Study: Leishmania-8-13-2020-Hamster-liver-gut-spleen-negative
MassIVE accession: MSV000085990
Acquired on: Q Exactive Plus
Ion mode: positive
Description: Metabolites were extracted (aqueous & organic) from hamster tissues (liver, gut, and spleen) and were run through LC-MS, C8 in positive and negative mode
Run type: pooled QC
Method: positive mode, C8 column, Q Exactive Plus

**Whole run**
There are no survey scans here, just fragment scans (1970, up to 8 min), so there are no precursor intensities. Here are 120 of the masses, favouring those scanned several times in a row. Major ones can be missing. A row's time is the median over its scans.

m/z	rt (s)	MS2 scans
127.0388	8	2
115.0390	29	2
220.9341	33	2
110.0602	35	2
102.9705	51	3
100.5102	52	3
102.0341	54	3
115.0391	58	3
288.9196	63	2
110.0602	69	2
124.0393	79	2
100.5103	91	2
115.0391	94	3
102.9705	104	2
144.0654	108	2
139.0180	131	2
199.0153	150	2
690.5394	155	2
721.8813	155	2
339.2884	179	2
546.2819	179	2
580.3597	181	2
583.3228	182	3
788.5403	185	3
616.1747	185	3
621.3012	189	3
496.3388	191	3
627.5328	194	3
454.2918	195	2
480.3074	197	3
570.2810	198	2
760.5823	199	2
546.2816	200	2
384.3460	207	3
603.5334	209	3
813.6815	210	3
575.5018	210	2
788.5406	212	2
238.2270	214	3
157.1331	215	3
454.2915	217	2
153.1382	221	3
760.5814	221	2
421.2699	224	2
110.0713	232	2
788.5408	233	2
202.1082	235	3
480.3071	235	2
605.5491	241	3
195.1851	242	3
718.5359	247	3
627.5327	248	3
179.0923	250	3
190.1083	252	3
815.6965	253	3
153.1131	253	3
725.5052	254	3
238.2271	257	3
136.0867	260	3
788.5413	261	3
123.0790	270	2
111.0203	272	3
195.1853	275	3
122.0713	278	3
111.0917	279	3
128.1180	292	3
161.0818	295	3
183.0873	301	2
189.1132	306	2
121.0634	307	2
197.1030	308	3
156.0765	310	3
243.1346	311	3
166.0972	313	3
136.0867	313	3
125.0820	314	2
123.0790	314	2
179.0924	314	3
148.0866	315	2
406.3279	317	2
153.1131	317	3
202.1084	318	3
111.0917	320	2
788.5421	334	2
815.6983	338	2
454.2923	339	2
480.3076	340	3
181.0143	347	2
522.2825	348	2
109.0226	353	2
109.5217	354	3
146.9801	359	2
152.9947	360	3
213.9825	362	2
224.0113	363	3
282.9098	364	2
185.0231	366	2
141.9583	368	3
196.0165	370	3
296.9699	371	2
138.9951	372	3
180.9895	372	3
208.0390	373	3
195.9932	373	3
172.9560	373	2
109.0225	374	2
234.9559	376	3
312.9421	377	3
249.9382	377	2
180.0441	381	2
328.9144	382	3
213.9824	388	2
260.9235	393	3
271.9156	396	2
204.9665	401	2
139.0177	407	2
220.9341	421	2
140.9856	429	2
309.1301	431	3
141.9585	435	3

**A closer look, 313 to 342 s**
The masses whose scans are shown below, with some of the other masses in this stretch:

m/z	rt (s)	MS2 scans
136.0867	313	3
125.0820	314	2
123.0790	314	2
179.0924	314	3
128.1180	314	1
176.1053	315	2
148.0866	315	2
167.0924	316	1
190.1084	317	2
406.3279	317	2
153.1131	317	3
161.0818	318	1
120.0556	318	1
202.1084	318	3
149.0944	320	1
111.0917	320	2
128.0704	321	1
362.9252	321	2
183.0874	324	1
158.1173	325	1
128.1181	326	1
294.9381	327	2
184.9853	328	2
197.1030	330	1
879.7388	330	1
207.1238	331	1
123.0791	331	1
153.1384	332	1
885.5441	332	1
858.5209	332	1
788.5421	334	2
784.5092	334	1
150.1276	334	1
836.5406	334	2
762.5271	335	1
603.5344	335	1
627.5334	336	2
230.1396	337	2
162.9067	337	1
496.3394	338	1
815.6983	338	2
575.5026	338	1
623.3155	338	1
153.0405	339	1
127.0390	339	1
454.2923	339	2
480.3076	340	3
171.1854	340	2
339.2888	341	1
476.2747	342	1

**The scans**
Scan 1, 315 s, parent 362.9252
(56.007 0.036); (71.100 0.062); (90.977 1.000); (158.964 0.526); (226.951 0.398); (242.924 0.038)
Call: Reads as salt cluster ion.

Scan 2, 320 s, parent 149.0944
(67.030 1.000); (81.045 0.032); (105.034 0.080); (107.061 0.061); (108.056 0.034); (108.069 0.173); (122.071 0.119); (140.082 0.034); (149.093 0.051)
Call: Low-mass fragments fit 122.071 C6H8N3+, 107.061 C6H7N2+.

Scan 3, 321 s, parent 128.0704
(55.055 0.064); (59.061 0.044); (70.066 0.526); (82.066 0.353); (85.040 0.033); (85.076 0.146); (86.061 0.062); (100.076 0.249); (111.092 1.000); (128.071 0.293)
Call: Ion formula C6H10NO2+; adduct and structure open.

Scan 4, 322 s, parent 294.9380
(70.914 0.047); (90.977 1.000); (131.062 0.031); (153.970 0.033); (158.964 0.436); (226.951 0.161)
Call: Reads as salt cluster ion.

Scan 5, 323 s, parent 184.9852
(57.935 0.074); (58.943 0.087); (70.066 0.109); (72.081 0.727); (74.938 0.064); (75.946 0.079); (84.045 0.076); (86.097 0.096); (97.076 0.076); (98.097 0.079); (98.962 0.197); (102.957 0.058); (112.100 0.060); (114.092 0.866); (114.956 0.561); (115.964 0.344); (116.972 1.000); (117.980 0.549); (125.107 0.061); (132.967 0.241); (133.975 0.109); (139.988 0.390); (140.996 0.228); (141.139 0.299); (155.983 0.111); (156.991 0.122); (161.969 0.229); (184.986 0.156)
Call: Losses from the precursor: CO to 156.991, CO2 to 140.996.

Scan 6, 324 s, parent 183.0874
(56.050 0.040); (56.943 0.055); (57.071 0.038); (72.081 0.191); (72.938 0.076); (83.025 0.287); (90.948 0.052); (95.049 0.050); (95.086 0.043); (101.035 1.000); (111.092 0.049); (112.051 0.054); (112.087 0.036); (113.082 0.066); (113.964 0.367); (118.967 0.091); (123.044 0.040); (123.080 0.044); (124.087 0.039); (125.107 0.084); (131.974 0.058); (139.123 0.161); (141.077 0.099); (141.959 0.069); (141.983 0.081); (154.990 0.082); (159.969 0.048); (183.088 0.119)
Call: Low-mass fragments fit 141.077 C5H9N4O+, 113.082 C4H9N4+, 112.051 C4H6N3O+, 101.035 C3H5N2O2+, 83.025 C3H3N2O+, 72.081 C4H10N+.

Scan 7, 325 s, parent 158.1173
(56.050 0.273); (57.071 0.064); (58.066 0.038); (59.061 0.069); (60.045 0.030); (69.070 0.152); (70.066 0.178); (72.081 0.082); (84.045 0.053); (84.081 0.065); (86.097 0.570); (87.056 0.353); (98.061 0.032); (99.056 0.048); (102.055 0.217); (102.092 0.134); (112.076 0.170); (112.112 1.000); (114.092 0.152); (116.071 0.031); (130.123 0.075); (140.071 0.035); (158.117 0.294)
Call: C8H16NO2+; most likely C8H15NO2 as [M+H]+. No structure assigned.
Peak assignments: m/z 56.050 C3H6N+; m/z 57.071 C4H9+; m/z 69.070 C5H9+ (C3H7NO2 lost); m/z 70.066 C4H8N+ (C4H8O2 lost); m/z 72.081 C4H10N+ (C4H6O2 lost); m/z 84.045 C4H6NO+ (C4H10O lost); m/z 84.081 C5H10N+ (C3H6O2 lost); m/z 86.097 C5H12N+ (C3H4O2 lost); m/z 102.055 C4H8NO2+ (C4H8 lost); m/z 102.092 C5H12NO+ (C3H4O lost); m/z 112.076 C6H10NO+ (C2H6O lost); m/z 112.112 C7H14N+ (CH2O2 lost); m/z 114.092 C6H12NO+ (C2H4O lost); m/z 130.123 C7H16NO+ (CO lost); m/z 158.117 C8H16NO2+ (precursor)
Structure candidates for C8H15NO2 [M+H]+, most likely first: 2-(ethenylamino)-4-methylpentanoic acid, C=CNC(CC(C)C)C(=O)O, p=0.11; 2-methyl-4-(2-methylpropyl)-1,3-oxazolidin-5-one, CC(C)CC1NC(C)OC1=O, p=0.04; none of these, p=0.85

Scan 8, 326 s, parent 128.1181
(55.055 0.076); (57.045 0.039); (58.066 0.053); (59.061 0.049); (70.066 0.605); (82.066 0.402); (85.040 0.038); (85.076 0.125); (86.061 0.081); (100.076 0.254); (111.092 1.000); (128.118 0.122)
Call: C6H14N3+; most likely C6H13N3 as [M+H]+. No structure assigned.
Peak assignments: m/z 55.055 C4H7+ (C2H7N3 lost); m/z 58.066 C3H8N+ (C3H6N2 lost); m/z 59.061 C2H7N2+ (C4H7N lost); m/z 70.066 C4H8N+ (C2H6N2 lost); m/z 82.066 C5H8N+ (CH6N2 lost); m/z 85.076 C4H9N2+ (C2H5N lost); m/z 111.092 C6H11N2+ (NH3 lost); m/z 128.118 C6H14N3+ (precursor)
Structure candidates for C6H13N3 [M+H]+, most likely first: 2-(2-methyl-4,5-dihydroimidazol-1-yl)ethanamine, CC1=NCCN1CCN, p=0.23; (2-methyl-1,4,5,6-tetrahydropyrimidin-6-yl)methanamine, CC1=NCCC(CN)N1, p=0.06; 2,6-dimethyl-1,4,5,6-tetrahydropyrimidin-4-amine, CC1=NC(N)CC(C)N1, p=0.04; none of these, p=0.67

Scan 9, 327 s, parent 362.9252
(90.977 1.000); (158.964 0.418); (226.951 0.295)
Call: Reads as salt cluster ion.

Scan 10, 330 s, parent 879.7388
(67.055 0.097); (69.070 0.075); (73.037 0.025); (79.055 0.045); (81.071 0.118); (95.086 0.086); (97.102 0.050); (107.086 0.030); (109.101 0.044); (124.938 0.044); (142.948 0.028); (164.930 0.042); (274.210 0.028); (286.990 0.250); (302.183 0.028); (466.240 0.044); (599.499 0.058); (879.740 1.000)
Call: Low-mass fragments fit 109.101 C8H13+, 107.086 C8H11+, 97.102 C7H13+, 95.086 C7H11+, 81.071 C6H9+, 79.055 C6H7+, 69.070 C5H9+, 67.055 C5H7+.

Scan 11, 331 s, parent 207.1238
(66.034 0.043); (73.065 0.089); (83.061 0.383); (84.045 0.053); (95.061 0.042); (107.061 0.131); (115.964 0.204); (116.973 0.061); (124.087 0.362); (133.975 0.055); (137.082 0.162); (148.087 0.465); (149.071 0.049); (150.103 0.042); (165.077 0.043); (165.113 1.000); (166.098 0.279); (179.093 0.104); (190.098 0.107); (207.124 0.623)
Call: Ion formula C10H15N4O+; adduct and structure open.
Peak assignments: m/z 66.034 C4H4N+; m/z 73.065 C4H9O+; m/z 83.061 C4H7N2+; m/z 84.045 C4H6NO+; m/z 95.061 C5H7N2+; m/z 107.061 C6H7N2+; m/z 124.087 C6H10N3+ (C4H5NO lost); m/z 137.082 C6H9N4+ (C4H6O lost); m/z 148.087 C8H10N3+ (C2H5NO lost); m/z 149.071 C8H9N2O+ (C2H6N2 lost); m/z 150.103 C8H12N3+ (C2H3NO lost); m/z 165.077 C7H9N4O+ (C3H6 lost); m/z 165.113 C8H13N4+ (C2H2O lost); m/z 166.098 C8H12N3O+ (C2H3N lost); m/z 179.093 C8H11N4O+ (C2H4 lost); m/z 190.098 C10H12N3O+ (NH3 lost); m/z 207.124 C10H15N4O+ (precursor)

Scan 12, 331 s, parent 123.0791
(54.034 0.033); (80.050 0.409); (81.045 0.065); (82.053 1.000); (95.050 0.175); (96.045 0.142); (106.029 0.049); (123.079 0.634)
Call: Losses from the precursor: C2H4 to 95.050. Low-mass fragments fit 95.050 C6H7O+, 81.045 C4H5N2+, 80.050 C5H6N+.

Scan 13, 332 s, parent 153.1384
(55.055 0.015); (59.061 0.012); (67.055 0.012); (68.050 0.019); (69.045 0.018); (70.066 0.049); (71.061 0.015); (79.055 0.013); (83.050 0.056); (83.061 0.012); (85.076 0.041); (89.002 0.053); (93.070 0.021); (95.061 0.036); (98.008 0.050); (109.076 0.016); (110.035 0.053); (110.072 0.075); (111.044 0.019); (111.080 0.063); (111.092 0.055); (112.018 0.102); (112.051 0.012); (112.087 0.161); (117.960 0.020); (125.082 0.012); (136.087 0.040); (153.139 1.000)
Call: Tentative composition C9H17N2+. This spectrum alone may not be enough to confirm it.

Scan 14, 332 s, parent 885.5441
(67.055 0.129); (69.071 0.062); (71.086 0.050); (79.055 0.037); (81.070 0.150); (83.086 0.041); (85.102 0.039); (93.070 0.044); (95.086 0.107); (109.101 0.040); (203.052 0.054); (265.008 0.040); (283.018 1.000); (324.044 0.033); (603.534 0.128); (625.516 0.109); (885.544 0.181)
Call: C45H83NaO13P+; most likely C45H83O13P as [M+Na]+. No structure assigned. Likely class: Glycerophospholipids.
Peak assignments: m/z 67.055 C5H7+; m/z 69.071 C5H9+; m/z 71.086 C5H11+; m/z 81.070 C6H9+; m/z 83.086 C6H11+; m/z 93.070 C7H9+; m/z 95.086 C7H11+; m/z 203.052 C6H12NaO6+; m/z 265.008 C6H11NaO8P+; m/z 283.018 C6H13NaO9P+; m/z 885.544 C45H83NaO13P+ (precursor)

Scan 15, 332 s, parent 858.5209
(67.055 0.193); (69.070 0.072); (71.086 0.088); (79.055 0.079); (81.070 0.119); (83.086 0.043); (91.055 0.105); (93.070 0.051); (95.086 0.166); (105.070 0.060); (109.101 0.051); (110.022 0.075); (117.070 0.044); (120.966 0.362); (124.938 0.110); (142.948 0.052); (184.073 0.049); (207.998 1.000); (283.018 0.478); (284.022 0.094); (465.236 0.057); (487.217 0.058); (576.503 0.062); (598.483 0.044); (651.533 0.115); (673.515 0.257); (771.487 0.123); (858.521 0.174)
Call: A weak lead: PS 40:6, C46H78NO10P, [M+Na]+. This ion alone may not settle the call.
Peak assignments: m/z 67.055 C5H7+; m/z 69.070 C5H9+; m/z 71.086 C5H11+; m/z 79.055 C6H7+; m/z 81.070 C6H9+; m/z 83.086 C6H11+; m/z 91.055 C7H7+; m/z 93.070 C7H9+; m/z 95.086 C7H11+; m/z 105.070 C8H9+; m/z 109.101 C8H13+; m/z 110.022 C3H5NNaO2+; m/z 117.070 C9H9+; m/z 207.998 C3H8NNaO6P+; m/z 771.487 C44H70NO8P+•; m/z 858.521 C46H78NNaO10P+ (precursor)

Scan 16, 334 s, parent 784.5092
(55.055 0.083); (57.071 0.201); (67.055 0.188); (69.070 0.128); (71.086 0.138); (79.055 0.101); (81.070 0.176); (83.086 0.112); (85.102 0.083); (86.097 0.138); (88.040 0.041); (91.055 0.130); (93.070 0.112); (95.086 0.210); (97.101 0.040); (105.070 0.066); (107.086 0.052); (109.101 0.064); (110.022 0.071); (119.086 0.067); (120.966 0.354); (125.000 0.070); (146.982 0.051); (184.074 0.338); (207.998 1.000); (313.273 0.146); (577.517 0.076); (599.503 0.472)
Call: Tentative composition C40H76NNaO10P+. Likely class: Glycerophospholipids.
Peak assignments: m/z 55.055 C4H7+; m/z 57.071 C4H9+; m/z 67.055 C5H7+; m/z 69.070 C5H9+; m/z 71.086 C5H11+; m/z 79.055 C6H7+; m/z 81.070 C6H9+; m/z 83.086 C6H11+; m/z 85.102 C6H13+; m/z 86.097 C5H12N+; m/z 88.040 C3H6NO2+; m/z 91.055 C7H7+; m/z 93.070 C7H9+; m/z 95.086 C7H11+; m/z 105.070 C8H9+; m/z 107.086 C8H11+; m/z 109.101 C8H13+; m/z 110.022 C3H5NNaO2+; m/z 119.086 C9H11+; m/z 146.982 C2H5NaO4P+; m/z 207.998 C3H8NNaO6P+; m/z 313.273 C19H37O3+; m/z 577.517 C35H70NaO4+

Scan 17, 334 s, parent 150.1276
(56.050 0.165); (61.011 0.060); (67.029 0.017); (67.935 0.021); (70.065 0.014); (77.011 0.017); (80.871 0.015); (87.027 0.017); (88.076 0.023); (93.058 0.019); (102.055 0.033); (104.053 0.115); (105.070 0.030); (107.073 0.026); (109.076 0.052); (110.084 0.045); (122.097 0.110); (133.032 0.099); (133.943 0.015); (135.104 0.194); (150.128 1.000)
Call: Tentative composition C10H16N+.
Peak assignments: m/z 56.050 C3H6N+ (C7H10 lost); m/z 70.065 C4H8N+ (C6H8 lost); m/z 105.070 C8H9+ (C2H7N lost); m/z 107.073 C7H9N+•; m/z 122.097 C8H12N+ (C2H4 lost); m/z 135.104 C9H13N+•; m/z 150.128 C10H16N+ (precursor)

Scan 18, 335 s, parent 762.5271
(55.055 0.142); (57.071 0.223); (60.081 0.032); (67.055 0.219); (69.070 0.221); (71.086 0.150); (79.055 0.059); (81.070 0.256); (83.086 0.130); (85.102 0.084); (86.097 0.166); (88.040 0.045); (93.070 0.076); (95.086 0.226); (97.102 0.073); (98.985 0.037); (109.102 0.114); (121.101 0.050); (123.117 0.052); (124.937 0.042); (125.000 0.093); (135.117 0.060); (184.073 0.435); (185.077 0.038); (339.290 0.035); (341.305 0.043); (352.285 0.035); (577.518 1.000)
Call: PS 34:1, C40H76NO10P, [M+H]+; phosphatidylserine by its class-specific fragments.
Peak assignments: m/z 55.055 C4H7+; m/z 57.071 C4H9+; m/z 67.055 C5H7+; m/z 69.070 C5H9+; m/z 71.086 C5H11+; m/z 79.055 C6H7+; m/z 81.070 C6H9+; m/z 83.086 C6H11+; m/z 85.102 C6H13+; m/z 88.040 C3H6NO2+; m/z 93.070 C7H9+; m/z 95.086 C7H11+; m/z 97.102 C7H13+; m/z 109.102 C8H13+; m/z 121.101 C9H13+; m/z 123.117 C9H15+; m/z 135.117 C10H15+; m/z 341.305 C21H41O3+; m/z 577.518 C37H69O4+

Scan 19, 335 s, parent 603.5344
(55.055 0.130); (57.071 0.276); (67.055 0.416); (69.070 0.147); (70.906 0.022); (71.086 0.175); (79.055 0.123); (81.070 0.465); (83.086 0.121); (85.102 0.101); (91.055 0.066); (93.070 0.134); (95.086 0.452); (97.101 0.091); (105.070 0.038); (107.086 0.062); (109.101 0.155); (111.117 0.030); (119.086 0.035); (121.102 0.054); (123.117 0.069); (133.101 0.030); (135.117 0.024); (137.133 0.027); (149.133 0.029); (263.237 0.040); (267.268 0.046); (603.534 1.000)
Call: C39H71O4+; most likely C39H72O5 as [M+H-H2O]+. No structure assigned. Likely class: Glycerolipids.
Peak assignments: m/z 55.055 C4H7+; m/z 57.071 C4H9+; m/z 67.055 C5H7+; m/z 69.070 C5H9+; m/z 71.086 C5H11+; m/z 79.055 C6H7+; m/z 81.070 C6H9+; m/z 83.086 C6H11+; m/z 85.102 C6H13+; m/z 91.055 C7H7+; m/z 93.070 C7H9+; m/z 95.086 C7H11+; m/z 97.101 C7H13+; m/z 105.070 C8H9+; m/z 107.086 C8H11+; m/z 109.101 C8H13+; m/z 111.117 C8H15+; m/z 119.086 C9H11+; m/z 121.102 C9H13+; m/z 123.117 C9H15+; m/z 133.101 C10H13+; m/z 135.117 C10H15+; m/z 137.133 C10H17+; m/z 149.133 C11H17+; m/z 263.237 C18H31O+; m/z 267.268 C18H35O+; m/z 603.534 C39H71O4+ (precursor)

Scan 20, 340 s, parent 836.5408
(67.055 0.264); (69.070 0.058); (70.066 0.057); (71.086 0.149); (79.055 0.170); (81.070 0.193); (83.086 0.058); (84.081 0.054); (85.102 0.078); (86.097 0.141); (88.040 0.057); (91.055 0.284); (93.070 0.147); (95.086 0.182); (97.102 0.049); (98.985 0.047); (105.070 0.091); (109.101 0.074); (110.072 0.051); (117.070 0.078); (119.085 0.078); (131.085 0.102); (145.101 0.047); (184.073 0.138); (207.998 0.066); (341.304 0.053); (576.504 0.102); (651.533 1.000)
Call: Elutes with scan 15, and the two masses fit one molecule, C46H78NO10P, as [M+Na]+ there and [M+H]+ here. That would make the ion C46H79NO10P+.
Peak assignments: m/z 67.055 C5H7+; m/z 69.070 C5H9+; m/z 70.066 C4H8N+; m/z 71.086 C5H11+; m/z 79.055 C6H7+; m/z 81.070 C6H9+; m/z 83.086 C6H11+; m/z 84.081 C5H10N+; m/z 85.102 C6H13+; m/z 86.097 C5H12N+; m/z 88.040 C3H6NO2+; m/z 91.055 C7H7+; m/z 93.070 C7H9+; m/z 95.086 C7H11+; m/z 97.102 C7H13+; m/z 98.985 H4O4P+; m/z 105.070 C8H9+; m/z 109.101 C8H13+; m/z 117.070 C9H9+; m/z 119.085 C9H11+; m/z 131.085 C10H11+; m/z 145.101 C11H13+; m/z 184.073 C5H15NO4P+

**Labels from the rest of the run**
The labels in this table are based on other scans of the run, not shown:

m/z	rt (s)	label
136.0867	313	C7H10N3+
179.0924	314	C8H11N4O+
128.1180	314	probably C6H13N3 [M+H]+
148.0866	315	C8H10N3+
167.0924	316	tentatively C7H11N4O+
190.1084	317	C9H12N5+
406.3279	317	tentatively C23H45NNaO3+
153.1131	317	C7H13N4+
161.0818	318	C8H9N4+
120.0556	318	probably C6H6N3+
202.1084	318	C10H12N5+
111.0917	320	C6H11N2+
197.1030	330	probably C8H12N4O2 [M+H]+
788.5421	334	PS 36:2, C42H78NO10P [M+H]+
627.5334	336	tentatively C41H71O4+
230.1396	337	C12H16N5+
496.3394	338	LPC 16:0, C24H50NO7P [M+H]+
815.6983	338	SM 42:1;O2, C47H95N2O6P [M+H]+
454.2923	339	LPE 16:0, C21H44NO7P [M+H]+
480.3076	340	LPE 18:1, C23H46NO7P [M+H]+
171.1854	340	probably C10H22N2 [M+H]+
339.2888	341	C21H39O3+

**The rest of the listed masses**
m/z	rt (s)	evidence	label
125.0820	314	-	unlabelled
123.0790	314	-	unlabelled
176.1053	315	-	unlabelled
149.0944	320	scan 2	unlabelled
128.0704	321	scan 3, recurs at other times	probably C6H10NO2+ (perhaps background, or a peak's tail)
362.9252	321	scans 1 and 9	probably a salt cluster ion
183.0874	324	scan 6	unlabelled
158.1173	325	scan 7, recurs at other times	probably C8H15NO2 [M+H]+ (perhaps background, or a peak's tail)
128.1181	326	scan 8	probably C6H13N3 [M+H]+
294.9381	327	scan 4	probably a salt cluster ion
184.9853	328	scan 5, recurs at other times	unlabelled (perhaps background, or a peak's tail)
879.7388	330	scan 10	unlabelled
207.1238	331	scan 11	C10H15N4O+
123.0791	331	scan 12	unlabelled
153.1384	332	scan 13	tentatively C9H17N2+
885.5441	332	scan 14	probably C45H83O13P [M+Na]+
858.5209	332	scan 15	tentatively PS 40:6, C46H78NO10P [M+Na]+
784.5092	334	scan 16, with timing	probably [M+Na]+ of the molecule that gives 762.5271 (PS 34:1)
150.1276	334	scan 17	tentatively C10H16N+
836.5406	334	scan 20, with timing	probably [M+H]+ of the molecule that gives 858.5209 (tentatively PS 40:6)
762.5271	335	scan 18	PS 34:1, C40H76NO10P [M+H]+
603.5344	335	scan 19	probably C39H72O5 [M+H-H2O]+
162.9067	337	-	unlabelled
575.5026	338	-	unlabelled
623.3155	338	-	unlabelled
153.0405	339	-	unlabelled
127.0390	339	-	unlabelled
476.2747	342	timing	probably [M+Na]+ of the molecule that gives 454.2923 (LPE 16:0)

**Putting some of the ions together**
- At 332 s, 2 masses probably come from one molecule, tentatively PS 40:6 (C46H78NO10P): 858.5209 [M+Na]+ and 836.5406 [M+H]+.
- At 335 s, 2 masses probably come from one molecule, PS 34:1 (C40H76NO10P): 762.5271 [M+H]+ and 784.5092 [M+Na]+.
- At 339 s, 2 masses probably come from one molecule, LPE 16:0 (C21H44NO7P): 454.2923 [M+H]+ and 476.2747 [M+Na]+.